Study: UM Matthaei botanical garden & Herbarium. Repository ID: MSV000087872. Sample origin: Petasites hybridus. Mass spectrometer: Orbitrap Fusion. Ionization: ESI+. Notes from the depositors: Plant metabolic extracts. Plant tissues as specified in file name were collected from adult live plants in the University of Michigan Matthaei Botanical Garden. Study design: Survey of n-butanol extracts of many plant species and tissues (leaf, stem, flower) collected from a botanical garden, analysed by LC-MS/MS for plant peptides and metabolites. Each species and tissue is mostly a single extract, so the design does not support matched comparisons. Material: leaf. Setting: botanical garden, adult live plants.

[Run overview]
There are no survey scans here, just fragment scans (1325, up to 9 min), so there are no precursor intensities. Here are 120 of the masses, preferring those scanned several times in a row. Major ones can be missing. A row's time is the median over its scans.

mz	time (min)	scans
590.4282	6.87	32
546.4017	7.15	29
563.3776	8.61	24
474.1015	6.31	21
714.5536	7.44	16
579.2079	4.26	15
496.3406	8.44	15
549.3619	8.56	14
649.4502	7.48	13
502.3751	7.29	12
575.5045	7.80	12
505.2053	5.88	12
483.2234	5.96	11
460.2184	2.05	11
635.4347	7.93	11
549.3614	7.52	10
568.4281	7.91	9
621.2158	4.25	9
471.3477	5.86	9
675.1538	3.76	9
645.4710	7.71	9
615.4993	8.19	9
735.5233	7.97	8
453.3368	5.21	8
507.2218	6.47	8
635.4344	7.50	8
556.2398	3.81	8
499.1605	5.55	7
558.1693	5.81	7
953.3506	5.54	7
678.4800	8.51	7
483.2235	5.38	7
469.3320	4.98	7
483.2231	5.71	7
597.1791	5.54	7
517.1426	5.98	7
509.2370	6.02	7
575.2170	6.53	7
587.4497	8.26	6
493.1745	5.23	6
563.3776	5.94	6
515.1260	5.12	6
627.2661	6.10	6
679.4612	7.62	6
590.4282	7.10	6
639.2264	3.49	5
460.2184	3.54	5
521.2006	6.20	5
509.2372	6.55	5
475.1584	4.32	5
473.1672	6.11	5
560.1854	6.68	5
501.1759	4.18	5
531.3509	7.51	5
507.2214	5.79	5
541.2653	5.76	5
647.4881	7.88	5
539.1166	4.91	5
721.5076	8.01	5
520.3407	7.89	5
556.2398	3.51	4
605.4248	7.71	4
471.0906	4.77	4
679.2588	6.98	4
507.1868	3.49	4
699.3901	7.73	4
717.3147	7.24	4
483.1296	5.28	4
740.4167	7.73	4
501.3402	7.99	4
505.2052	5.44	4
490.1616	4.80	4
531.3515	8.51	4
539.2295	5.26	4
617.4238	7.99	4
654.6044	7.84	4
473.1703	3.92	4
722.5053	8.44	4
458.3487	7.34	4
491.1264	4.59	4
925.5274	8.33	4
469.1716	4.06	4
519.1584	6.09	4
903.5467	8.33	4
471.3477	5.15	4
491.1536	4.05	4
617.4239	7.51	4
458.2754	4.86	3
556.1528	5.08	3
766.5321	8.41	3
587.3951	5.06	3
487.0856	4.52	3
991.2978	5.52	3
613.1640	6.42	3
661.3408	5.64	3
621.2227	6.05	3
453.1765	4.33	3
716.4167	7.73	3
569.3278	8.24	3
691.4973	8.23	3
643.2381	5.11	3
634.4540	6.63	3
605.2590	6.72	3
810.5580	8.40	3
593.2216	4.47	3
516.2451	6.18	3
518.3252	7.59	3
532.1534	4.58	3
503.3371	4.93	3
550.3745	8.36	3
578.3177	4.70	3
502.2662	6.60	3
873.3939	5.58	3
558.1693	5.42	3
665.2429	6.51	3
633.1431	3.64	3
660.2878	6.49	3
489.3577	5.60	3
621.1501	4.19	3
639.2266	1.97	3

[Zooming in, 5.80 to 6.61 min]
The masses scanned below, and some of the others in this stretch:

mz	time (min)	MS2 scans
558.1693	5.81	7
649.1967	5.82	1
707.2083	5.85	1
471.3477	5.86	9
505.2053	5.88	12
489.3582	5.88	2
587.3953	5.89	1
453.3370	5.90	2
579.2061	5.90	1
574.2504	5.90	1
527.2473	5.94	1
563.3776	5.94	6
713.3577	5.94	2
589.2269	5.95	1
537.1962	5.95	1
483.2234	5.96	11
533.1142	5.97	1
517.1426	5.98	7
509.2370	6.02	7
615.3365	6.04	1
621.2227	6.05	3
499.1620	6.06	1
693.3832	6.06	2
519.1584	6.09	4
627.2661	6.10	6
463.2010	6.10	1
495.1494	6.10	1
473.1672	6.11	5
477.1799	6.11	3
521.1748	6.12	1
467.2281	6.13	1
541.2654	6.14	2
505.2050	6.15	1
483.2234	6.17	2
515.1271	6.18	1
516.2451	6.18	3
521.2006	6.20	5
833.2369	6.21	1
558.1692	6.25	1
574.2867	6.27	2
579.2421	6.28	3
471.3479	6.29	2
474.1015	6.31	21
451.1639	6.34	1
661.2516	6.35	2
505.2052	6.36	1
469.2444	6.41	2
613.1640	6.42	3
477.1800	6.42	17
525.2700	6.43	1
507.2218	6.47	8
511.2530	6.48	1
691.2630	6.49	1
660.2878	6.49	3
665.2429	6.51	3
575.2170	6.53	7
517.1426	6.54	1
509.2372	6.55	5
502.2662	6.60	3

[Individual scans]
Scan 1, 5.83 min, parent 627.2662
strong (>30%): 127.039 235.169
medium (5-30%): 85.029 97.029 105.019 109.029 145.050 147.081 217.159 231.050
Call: Composition C30H43O14+; not identified further.
Annotated peaks:
85.029: C4H5O2+
97.029: C5H5O2+
105.019: C3H5O4+
109.029: C6H5O2+
127.039: C6H7O3+
145.050: C6H9O4+
147.081: C10H11O+
217.159: C15H21O+
231.050: C9H11O7+
235.169: C15H23O2+

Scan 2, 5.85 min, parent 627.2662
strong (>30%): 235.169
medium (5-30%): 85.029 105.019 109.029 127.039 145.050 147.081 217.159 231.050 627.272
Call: Composition C30H43O14+; not identified further.
Annotated peaks:
85.029: C4H5O2+
105.019: C3H5O4+
109.029: C6H5O2+
127.039: C6H7O3+
145.050: C6H9O4+
147.081: C10H11O+
217.159: C15H21O+
231.050: C9H11O7+
235.169: C15H23O2+
627.272: C30H43O14+ (precursor)

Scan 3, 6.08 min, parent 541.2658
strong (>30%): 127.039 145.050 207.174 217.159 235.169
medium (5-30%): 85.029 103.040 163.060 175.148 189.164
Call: Composition C27H41O11+; not identified further. Class: Saccharolipids.
Annotated peaks:
85.029: C4H5O2+
103.040: C4H7O3+
127.039: C6H7O3+
145.050: C6H9O4+
163.060: C6H11O5+
175.148: C13H19+
189.164: C14H21+
207.174: C14H23O+
217.159: C15H21O+
235.169: C15H23O2+

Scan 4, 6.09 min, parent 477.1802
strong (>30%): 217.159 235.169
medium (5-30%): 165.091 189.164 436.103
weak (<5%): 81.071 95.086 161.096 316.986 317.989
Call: Ion C21H33O10S+, likely [M+H]+ of C21H32O10S; structure open.
Annotated peaks:
165.091: C10H13O2+
189.164: C14H21+
217.159: C15H21O+
235.169: C15H23O2+

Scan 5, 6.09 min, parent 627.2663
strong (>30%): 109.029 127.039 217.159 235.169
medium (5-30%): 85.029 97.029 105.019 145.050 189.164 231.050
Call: Composition C30H43O14+; not identified further.
Annotated peaks:
85.029: C4H5O2+
97.029: C5H5O2+
105.019: C3H5O4+
109.029: C6H5O2+
127.039: C6H7O3+
145.050: C6H9O4+
189.164: C14H21+
217.159: C15H21O+
231.050: C9H11O7+
235.169: C15H23O2+

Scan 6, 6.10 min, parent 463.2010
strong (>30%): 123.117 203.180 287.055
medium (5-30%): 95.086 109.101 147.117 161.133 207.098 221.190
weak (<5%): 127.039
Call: Fragments with one fitting formula: 161.133 C12H17+, 147.117 C11H15+, 123.117 C9H15+, 109.101 C8H13+, 95.086 C7H11+. No formula scored well. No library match.

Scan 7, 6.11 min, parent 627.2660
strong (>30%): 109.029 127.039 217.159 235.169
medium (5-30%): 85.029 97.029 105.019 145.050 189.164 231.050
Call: Ion C30H43O14+, likely [M+H]+ of C30H42O14; structure open.
Annotated peaks:
85.029: C4H5O2+
97.029: C5H5O2+
105.019: C3H5O4+
109.029: C6H5O2+
127.039: C6H7O3+
145.050: C6H9O4+
189.164: C14H21+
217.159: C15H21O+
231.050: C9H11O7+
235.169: C15H23O2+

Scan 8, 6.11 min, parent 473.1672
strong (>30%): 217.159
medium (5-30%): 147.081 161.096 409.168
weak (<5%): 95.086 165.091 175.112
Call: Ranked ion formulas (unconfirmed): C25H30ClN2O3S+, score 0.09. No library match.

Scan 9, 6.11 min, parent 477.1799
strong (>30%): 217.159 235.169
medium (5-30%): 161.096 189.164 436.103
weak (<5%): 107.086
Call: Ion C21H33O10S+, likely [M+H]+ of C21H32O10S; structure open.
Annotated peaks:
161.096: C11H13O+
189.164: C14H21+
217.159: C15H21O+
235.169: C15H23O2+

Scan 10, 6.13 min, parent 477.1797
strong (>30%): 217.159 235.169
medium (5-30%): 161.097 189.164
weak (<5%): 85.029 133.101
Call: Best ion formula, uncertain: C21H33O10S+.
Annotated peaks:
161.097: C11H13O+
189.164: C14H21+
217.159: C15H21O+
235.169: C15H23O2+

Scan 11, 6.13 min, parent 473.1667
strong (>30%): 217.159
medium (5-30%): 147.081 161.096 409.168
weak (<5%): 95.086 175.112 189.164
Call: Ranked ion formulas (unconfirmed): C25H30ClN2O3S+, score 0.23. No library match.

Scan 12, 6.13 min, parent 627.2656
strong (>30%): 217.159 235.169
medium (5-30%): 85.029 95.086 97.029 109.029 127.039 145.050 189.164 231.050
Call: Composition C30H43O14+; not identified further.
Annotated peaks:
85.029: C4H5O2+
95.086: C7H11+
97.029: C5H5O2+
109.029: C6H5O2+
127.039: C6H7O3+
145.050: C6H9O4+
189.164: C14H21+
217.159: C15H21O+
231.050: C9H11O7+
235.169: C15H23O2+

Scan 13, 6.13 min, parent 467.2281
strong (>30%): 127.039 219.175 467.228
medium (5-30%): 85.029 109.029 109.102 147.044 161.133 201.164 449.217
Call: Composition C24H35O9+; not identified further. Class: Prenol lipids.
Annotated peaks:
85.029: C4H5O2+
109.029: C6H5O2+
109.102: C8H13+
127.039: C6H7O3+
147.044: C9H7O2+
161.133: C12H17+
201.164: C15H21+
219.175: C15H23O+
449.217: C24H33O8+ loss of H2O
467.228: C24H35O9+ (precursor)

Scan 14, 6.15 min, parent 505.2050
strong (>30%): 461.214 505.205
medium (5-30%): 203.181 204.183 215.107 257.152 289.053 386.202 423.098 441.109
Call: Best ion formula, uncertain: C24H34NaO10+.
Annotated peaks:
203.181: C15H23+
215.107: C14H15O2+
257.152: C15H22NaO2+
289.053: C9H14NaO9+
461.214: C23H34NaO8+ loss of CO2
505.205: C24H34NaO10+ (precursor)

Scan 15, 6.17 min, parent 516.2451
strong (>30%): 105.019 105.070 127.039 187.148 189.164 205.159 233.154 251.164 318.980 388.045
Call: Ion C24H38NO11+, likely [M+NH4]+ of C24H34O11; structure open.
Annotated peaks:
105.019: C3H5O4+
105.070: C8H9+
127.039: C6H7O3+
187.148: C14H19+
189.164: C14H21+
205.159: C14H21O+
233.154: C15H21O2+
251.164: C15H23O3+

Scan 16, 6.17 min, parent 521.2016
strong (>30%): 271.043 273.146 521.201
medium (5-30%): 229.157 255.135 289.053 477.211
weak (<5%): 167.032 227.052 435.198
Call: Comes out with scan 15, and the two masses fit one molecule, C24H34O11, as [M+NH4]+ there and [M+Na]+ here. The ion is then C24H34NaO11+.
Annotated peaks:
227.052: C8H12NaO6+
229.157: C14H22NaO+
255.135: C15H20NaO2+
271.043: C9H12NaO8+
273.146: C15H22NaO3+
289.053: C9H14NaO9+
477.211: C23H34NaO9+ loss of CO2
521.201: C24H34NaO11+ (precursor)

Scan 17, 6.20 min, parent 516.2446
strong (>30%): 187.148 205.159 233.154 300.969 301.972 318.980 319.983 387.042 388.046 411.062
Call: Best ion formula, uncertain: C24H38NO11+. This scan alone may not settle the call. Some main peaks are unassigned, so the spectrum may be mixed.

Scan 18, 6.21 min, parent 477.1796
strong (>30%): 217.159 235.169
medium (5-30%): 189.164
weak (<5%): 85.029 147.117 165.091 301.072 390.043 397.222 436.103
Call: Ion C21H33O10S+, likely [M+H]+ of C21H32O10S; structure open.
Annotated peaks:
189.164: C14H21+
217.159: C15H21O+
235.169: C15H23O2+

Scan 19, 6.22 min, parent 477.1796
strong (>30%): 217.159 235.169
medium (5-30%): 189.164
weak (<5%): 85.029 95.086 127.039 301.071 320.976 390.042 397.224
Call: Ion C21H33O10S+, likely [M+H]+ of C21H32O10S; structure open.
Annotated peaks:
189.164: C14H21+
217.159: C15H21O+
235.169: C15H23O2+

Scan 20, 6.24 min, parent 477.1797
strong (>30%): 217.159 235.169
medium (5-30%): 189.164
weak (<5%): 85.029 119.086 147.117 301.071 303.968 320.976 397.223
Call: Ion C21H33O10S+, likely [M+H]+ of C21H32O10S; structure open.
Annotated peaks:
189.164: C14H21+
217.159: C15H21O+
235.169: C15H23O2+

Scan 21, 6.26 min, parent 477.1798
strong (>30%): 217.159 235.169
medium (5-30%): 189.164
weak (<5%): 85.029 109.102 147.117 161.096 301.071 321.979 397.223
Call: Ion C21H33O10S+, likely [M+H]+ of C21H32O10S; structure open.
Annotated peaks:
85.029: C4H5O2+
189.164: C14H21+
217.159: C15H21O+
235.169: C15H23O2+

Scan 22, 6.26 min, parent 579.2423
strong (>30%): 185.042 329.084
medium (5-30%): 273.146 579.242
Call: Best ion formula, uncertain: C27H40NaO12+.
Annotated peaks:
185.042: C6H10NaO5+
273.146: C15H22NaO3+
329.084: C12H18NaO9+
579.242: C27H40NaO12+ (precursor)

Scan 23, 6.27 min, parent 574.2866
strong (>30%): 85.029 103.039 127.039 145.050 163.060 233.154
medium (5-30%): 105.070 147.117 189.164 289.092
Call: Ion C27H44NO12+, likely [M+NH4]+ of C27H40O12; structure open.
Annotated peaks:
85.029: C4H5O2+
103.039: C4H7O3+
105.070: C8H9+
127.039: C6H7O3+
145.050: C6H9O4+
147.117: C11H15+
163.060: C6H11O5+
189.164: C14H21+
233.154: C15H21O2+
289.092: C12H17O8+

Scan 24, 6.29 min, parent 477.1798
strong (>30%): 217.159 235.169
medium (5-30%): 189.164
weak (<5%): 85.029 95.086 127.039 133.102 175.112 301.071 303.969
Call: Ion C21H33O10S+, likely [M+H]+ of C21H32O10S; structure open.
Annotated peaks:
85.029: C4H5O2+
95.086: C7H11+
189.164: C14H21+
217.159: C15H21O+
235.169: C15H23O2+

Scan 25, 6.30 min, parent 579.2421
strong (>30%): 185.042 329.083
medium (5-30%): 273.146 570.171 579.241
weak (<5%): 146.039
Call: Appears at about the same time as scan 23, and the two masses fit one molecule, C27H40O12, as [M+NH4]+ there and [M+Na]+ here. The ion is then C27H40NaO12+.
Annotated peaks:
185.042: C6H10NaO5+
579.241: C27H40NaO12+ (precursor)

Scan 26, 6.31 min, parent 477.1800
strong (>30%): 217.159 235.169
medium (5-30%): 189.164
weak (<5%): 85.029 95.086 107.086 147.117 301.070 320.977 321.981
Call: Ion C21H33O10S+, likely [M+H]+ of C21H32O10S; structure open.
Annotated peaks:
189.164: C14H21+
217.159: C15H21O+
235.169: C15H23O2+

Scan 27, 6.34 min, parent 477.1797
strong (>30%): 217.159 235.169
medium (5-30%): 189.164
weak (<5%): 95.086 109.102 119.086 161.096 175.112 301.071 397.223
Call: Ion C21H33O10S+, likely [M+H]+ of C21H32O10S; structure open.
Annotated peaks:
95.086: C7H11+
189.164: C14H21+
217.159: C15H21O+
235.169: C15H23O2+

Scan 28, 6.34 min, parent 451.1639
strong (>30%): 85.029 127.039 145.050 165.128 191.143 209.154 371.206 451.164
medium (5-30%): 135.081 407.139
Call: Best ion formula, uncertain: C19H31O10S+.
Annotated peaks:
85.029: C4H5O2+
127.039: C6H7O3+
135.081: C9H11O+
145.050: C6H9O4+
165.128: C11H17O+
191.143: C13H19O+
209.154: C13H21O2+
371.206: C19H31O7+ loss of SO3
407.139: C17H27O9S+ loss of C2H4O
451.164: C19H31O10S+ (precursor)

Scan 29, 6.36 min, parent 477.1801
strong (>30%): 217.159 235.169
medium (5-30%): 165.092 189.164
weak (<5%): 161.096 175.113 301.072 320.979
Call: Best ion formula, uncertain: C21H33O10S+.
Annotated peaks:
165.092: C10H13O2+
189.164: C14H21+
217.159: C15H21O+
235.169: C15H23O2+

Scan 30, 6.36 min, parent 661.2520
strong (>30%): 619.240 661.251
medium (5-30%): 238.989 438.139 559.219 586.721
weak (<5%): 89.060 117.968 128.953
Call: Neutral losses: C2H2O to 619.240. Ranked ion formulas (unconfirmed): C33H41O14+, score 0.22. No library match.

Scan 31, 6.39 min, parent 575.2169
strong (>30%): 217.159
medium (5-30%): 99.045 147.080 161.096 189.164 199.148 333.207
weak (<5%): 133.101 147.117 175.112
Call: Fragments with one fitting formula: 99.045 C5H7O2+. Ranked ion formulas (unconfirmed): C26H39O12S+, score 0.37; C22H39O17+, score 0.23. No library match.

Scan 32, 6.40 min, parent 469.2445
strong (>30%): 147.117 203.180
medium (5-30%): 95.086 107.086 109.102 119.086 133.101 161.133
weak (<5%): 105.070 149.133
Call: Best ion formula, uncertain: C24H37O9+.
Annotated peaks:
95.086: C7H11+
105.070: C8H9+
107.086: C8H11+
109.102: C8H13+
119.086: C9H11+
133.101: C10H13+
147.117: C11H15+
149.133: C11H17+
161.133: C12H17+
203.180: C15H23+

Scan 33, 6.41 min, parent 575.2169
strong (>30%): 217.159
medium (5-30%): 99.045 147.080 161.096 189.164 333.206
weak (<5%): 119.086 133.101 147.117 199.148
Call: Fragments with one fitting formula: 99.045 C5H7O2+. Ranked ion formulas (unconfirmed): C22H39O17+, score 0.44; C26H39O12S+, score 0.22. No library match.

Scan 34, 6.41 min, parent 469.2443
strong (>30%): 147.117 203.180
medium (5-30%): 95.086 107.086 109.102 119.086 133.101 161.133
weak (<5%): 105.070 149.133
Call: Best ion formula, uncertain: C24H37O9+.
Annotated peaks:
95.086: C7H11+
105.070: C8H9+
107.086: C8H11+
109.102: C8H13+
119.086: C9H11+
133.101: C10H13+
147.117: C11H15+
149.133: C11H17+
161.133: C12H17+
203.180: C15H23+

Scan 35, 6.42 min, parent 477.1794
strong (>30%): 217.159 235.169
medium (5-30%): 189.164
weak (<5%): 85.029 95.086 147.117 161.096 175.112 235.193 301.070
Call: Ion C21H33O10S+, likely [M+H]+ of C21H32O10S; structure open.
Annotated peaks:
189.164: C14H21+
217.159: C15H21O+
235.169: C15H23O2+

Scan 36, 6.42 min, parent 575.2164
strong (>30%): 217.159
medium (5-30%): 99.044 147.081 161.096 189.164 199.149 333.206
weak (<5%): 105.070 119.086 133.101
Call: Ranked ion formulas (unconfirmed): C26H39O12S+, score 0.82. If right, neutral C26H38O12S, [M+H]+. Under C26H39O12S+: fragment formulas: 333.206 C20H29O4+, 217.159 C15H21O+, 199.149 C15H19+, 189.164 C14H21+, 161.096 C11H13O+, 147.081 C10H11O+, 99.044 C5H7O2+. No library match.

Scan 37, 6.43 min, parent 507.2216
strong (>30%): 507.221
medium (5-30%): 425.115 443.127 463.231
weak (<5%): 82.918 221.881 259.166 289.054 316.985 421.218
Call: Ion C24H36NaO10+, likely [M+Na]+ of C24H36O10; structure open. Class: Prenol lipids. This scan alone may not settle the call.
Annotated peaks:
289.054: C9H14NaO9+
463.231: C23H36NaO8+ loss of CO2
507.221: C24H36NaO10+ (precursor)

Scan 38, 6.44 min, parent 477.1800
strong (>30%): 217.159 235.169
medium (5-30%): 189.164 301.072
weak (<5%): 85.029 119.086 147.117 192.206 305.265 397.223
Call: Ion C21H33O10S+, likely [M+H]+ of C21H32O10S; structure open.
Annotated peaks:
189.164: C14H21+
217.159: C15H21O+
235.169: C15H23O2+

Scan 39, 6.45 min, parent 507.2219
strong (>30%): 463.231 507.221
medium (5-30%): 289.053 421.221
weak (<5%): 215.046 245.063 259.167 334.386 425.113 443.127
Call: Ion C24H36NaO10+, likely [M+Na]+ of C24H36O10; structure open. Class: Prenol lipids.
Annotated peaks:
245.063: C8H14NaO7+
259.167: C15H24NaO2+
289.053: C9H14NaO9+
421.221: C21H34NaO7+ loss of C3H2O3
463.231: C23H36NaO8+ loss of CO2
507.221: C24H36NaO10+ (precursor)

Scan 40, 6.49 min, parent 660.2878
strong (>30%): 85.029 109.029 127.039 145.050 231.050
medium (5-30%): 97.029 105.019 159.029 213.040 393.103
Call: Ion C30H46NO15+, likely [M+NH4]+ of C30H42O15; structure open.
Annotated peaks:
85.029: C4H5O2+
97.029: C5H5O2+
105.019: C3H5O4+
109.029: C6H5O2+
127.039: C6H7O3+
145.050: C6H9O4+
159.029: C6H7O5+
213.040: C9H9O6+
231.050: C9H11O7+
393.103: C15H21O12+

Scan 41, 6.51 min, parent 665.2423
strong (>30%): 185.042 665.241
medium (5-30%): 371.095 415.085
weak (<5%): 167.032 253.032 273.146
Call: Comes out with scan 40, and together they fit one molecule, C30H42O15, as [M+NH4]+ there and [M+Na]+ here. That would make the ion C30H42NaO15+.
Annotated peaks:
167.032: C6H8NaO4+
185.042: C6H10NaO5+
273.146: C15H22NaO3+
371.095: C14H20NaO10+
415.085: C15H20NaO12+
665.241: C30H42NaO15+ (precursor)

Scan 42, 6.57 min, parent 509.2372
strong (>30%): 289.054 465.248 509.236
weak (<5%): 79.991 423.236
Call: Best ion formula, uncertain: C24H38NaO10+.
Annotated peaks:
289.054: C9H14NaO9+
423.236: C21H36NaO7+ loss of C3H2O3
465.248: C23H38NaO8+ loss of CO2
509.236: C24H38NaO10+ (precursor)

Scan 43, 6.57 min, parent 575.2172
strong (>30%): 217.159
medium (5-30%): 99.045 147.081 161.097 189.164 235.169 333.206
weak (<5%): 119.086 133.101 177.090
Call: Fragments with one fitting formula: 99.045 C5H7O2+. Ranked ion formulas (unconfirmed): C22H39O17+, score 0.42; C26H39O12S+, score 0.13. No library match.

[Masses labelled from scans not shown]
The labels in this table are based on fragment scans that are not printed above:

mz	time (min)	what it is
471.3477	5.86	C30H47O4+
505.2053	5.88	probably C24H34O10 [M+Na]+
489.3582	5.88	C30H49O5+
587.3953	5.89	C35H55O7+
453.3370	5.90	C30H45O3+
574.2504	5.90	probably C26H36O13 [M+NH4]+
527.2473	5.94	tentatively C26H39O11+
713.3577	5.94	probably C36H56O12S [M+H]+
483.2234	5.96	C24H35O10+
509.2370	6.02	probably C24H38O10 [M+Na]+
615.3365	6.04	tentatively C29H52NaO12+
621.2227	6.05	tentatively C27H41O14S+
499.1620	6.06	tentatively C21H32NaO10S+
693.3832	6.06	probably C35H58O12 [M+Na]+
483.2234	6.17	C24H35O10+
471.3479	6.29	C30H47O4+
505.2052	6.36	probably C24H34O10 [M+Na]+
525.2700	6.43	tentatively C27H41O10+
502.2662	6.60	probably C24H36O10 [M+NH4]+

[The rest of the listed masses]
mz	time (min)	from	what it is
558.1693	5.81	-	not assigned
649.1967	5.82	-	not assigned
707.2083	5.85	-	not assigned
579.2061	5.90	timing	probably [M+Na]+ of the molecule that gives 574.2504 (C26H36O13)
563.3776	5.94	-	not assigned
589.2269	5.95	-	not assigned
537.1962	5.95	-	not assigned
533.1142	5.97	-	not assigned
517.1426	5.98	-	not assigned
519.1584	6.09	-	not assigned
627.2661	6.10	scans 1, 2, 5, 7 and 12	probably C30H42O14 [M+H]+
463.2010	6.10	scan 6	not assigned
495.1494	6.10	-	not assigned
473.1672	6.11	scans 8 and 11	not assigned
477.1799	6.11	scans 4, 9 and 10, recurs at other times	probably C21H32O10S [M+H]+ (perhaps background, or a peak's tail)
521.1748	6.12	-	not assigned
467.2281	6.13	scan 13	C24H35O9+
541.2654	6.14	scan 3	C27H41O11+
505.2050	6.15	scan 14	tentatively C24H34NaO10+
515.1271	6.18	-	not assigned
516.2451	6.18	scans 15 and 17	probably C24H34O11 [M+NH4]+
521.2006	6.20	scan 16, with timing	probably [M+Na]+ of the molecule that gives 516.2451 (C24H34O11)
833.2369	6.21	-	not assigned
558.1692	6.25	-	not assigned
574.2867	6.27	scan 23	probably C27H40O12 [M+NH4]+
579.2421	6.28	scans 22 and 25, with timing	probably [M+Na]+ of the molecule that gives 574.2867 (C27H40O12)
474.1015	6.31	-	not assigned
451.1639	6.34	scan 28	tentatively C19H31O10S+
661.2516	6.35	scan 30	not assigned
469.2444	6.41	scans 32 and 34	tentatively C24H37O9+
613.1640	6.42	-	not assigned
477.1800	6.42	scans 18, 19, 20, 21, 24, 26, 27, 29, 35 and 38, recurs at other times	probably C21H32O10S [M+H]+ (perhaps background, or a peak's tail)
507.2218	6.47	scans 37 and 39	probably C24H36O10 [M+Na]+
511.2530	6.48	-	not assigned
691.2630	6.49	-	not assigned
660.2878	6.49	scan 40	probably C30H42O15 [M+NH4]+
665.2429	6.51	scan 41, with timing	probably [M+Na]+ of the molecule that gives 660.2878 (C30H42O15)
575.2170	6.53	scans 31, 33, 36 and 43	not assigned
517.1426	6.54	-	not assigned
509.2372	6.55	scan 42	tentatively C24H38NaO10+

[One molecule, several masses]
- At 5.90 min, 2 masses probably come from one molecule, C26H36O13: 574.2504 [M+NH4]+ and 579.2061 [M+Na]+.
- At 6.18 min, 2 masses probably come from one molecule, C24H34O11: 516.2451 [M+NH4]+ and 521.2006 [M+Na]+.
- At 6.27 min, 2 masses probably come from one molecule, C27H40O12: 574.2867 [M+NH4]+ and 579.2421 [M+Na]+.
- At 6.49 min, 2 masses probably come from one molecule, C30H42O15: 660.2878 [M+NH4]+ and 665.2429 [M+Na]+.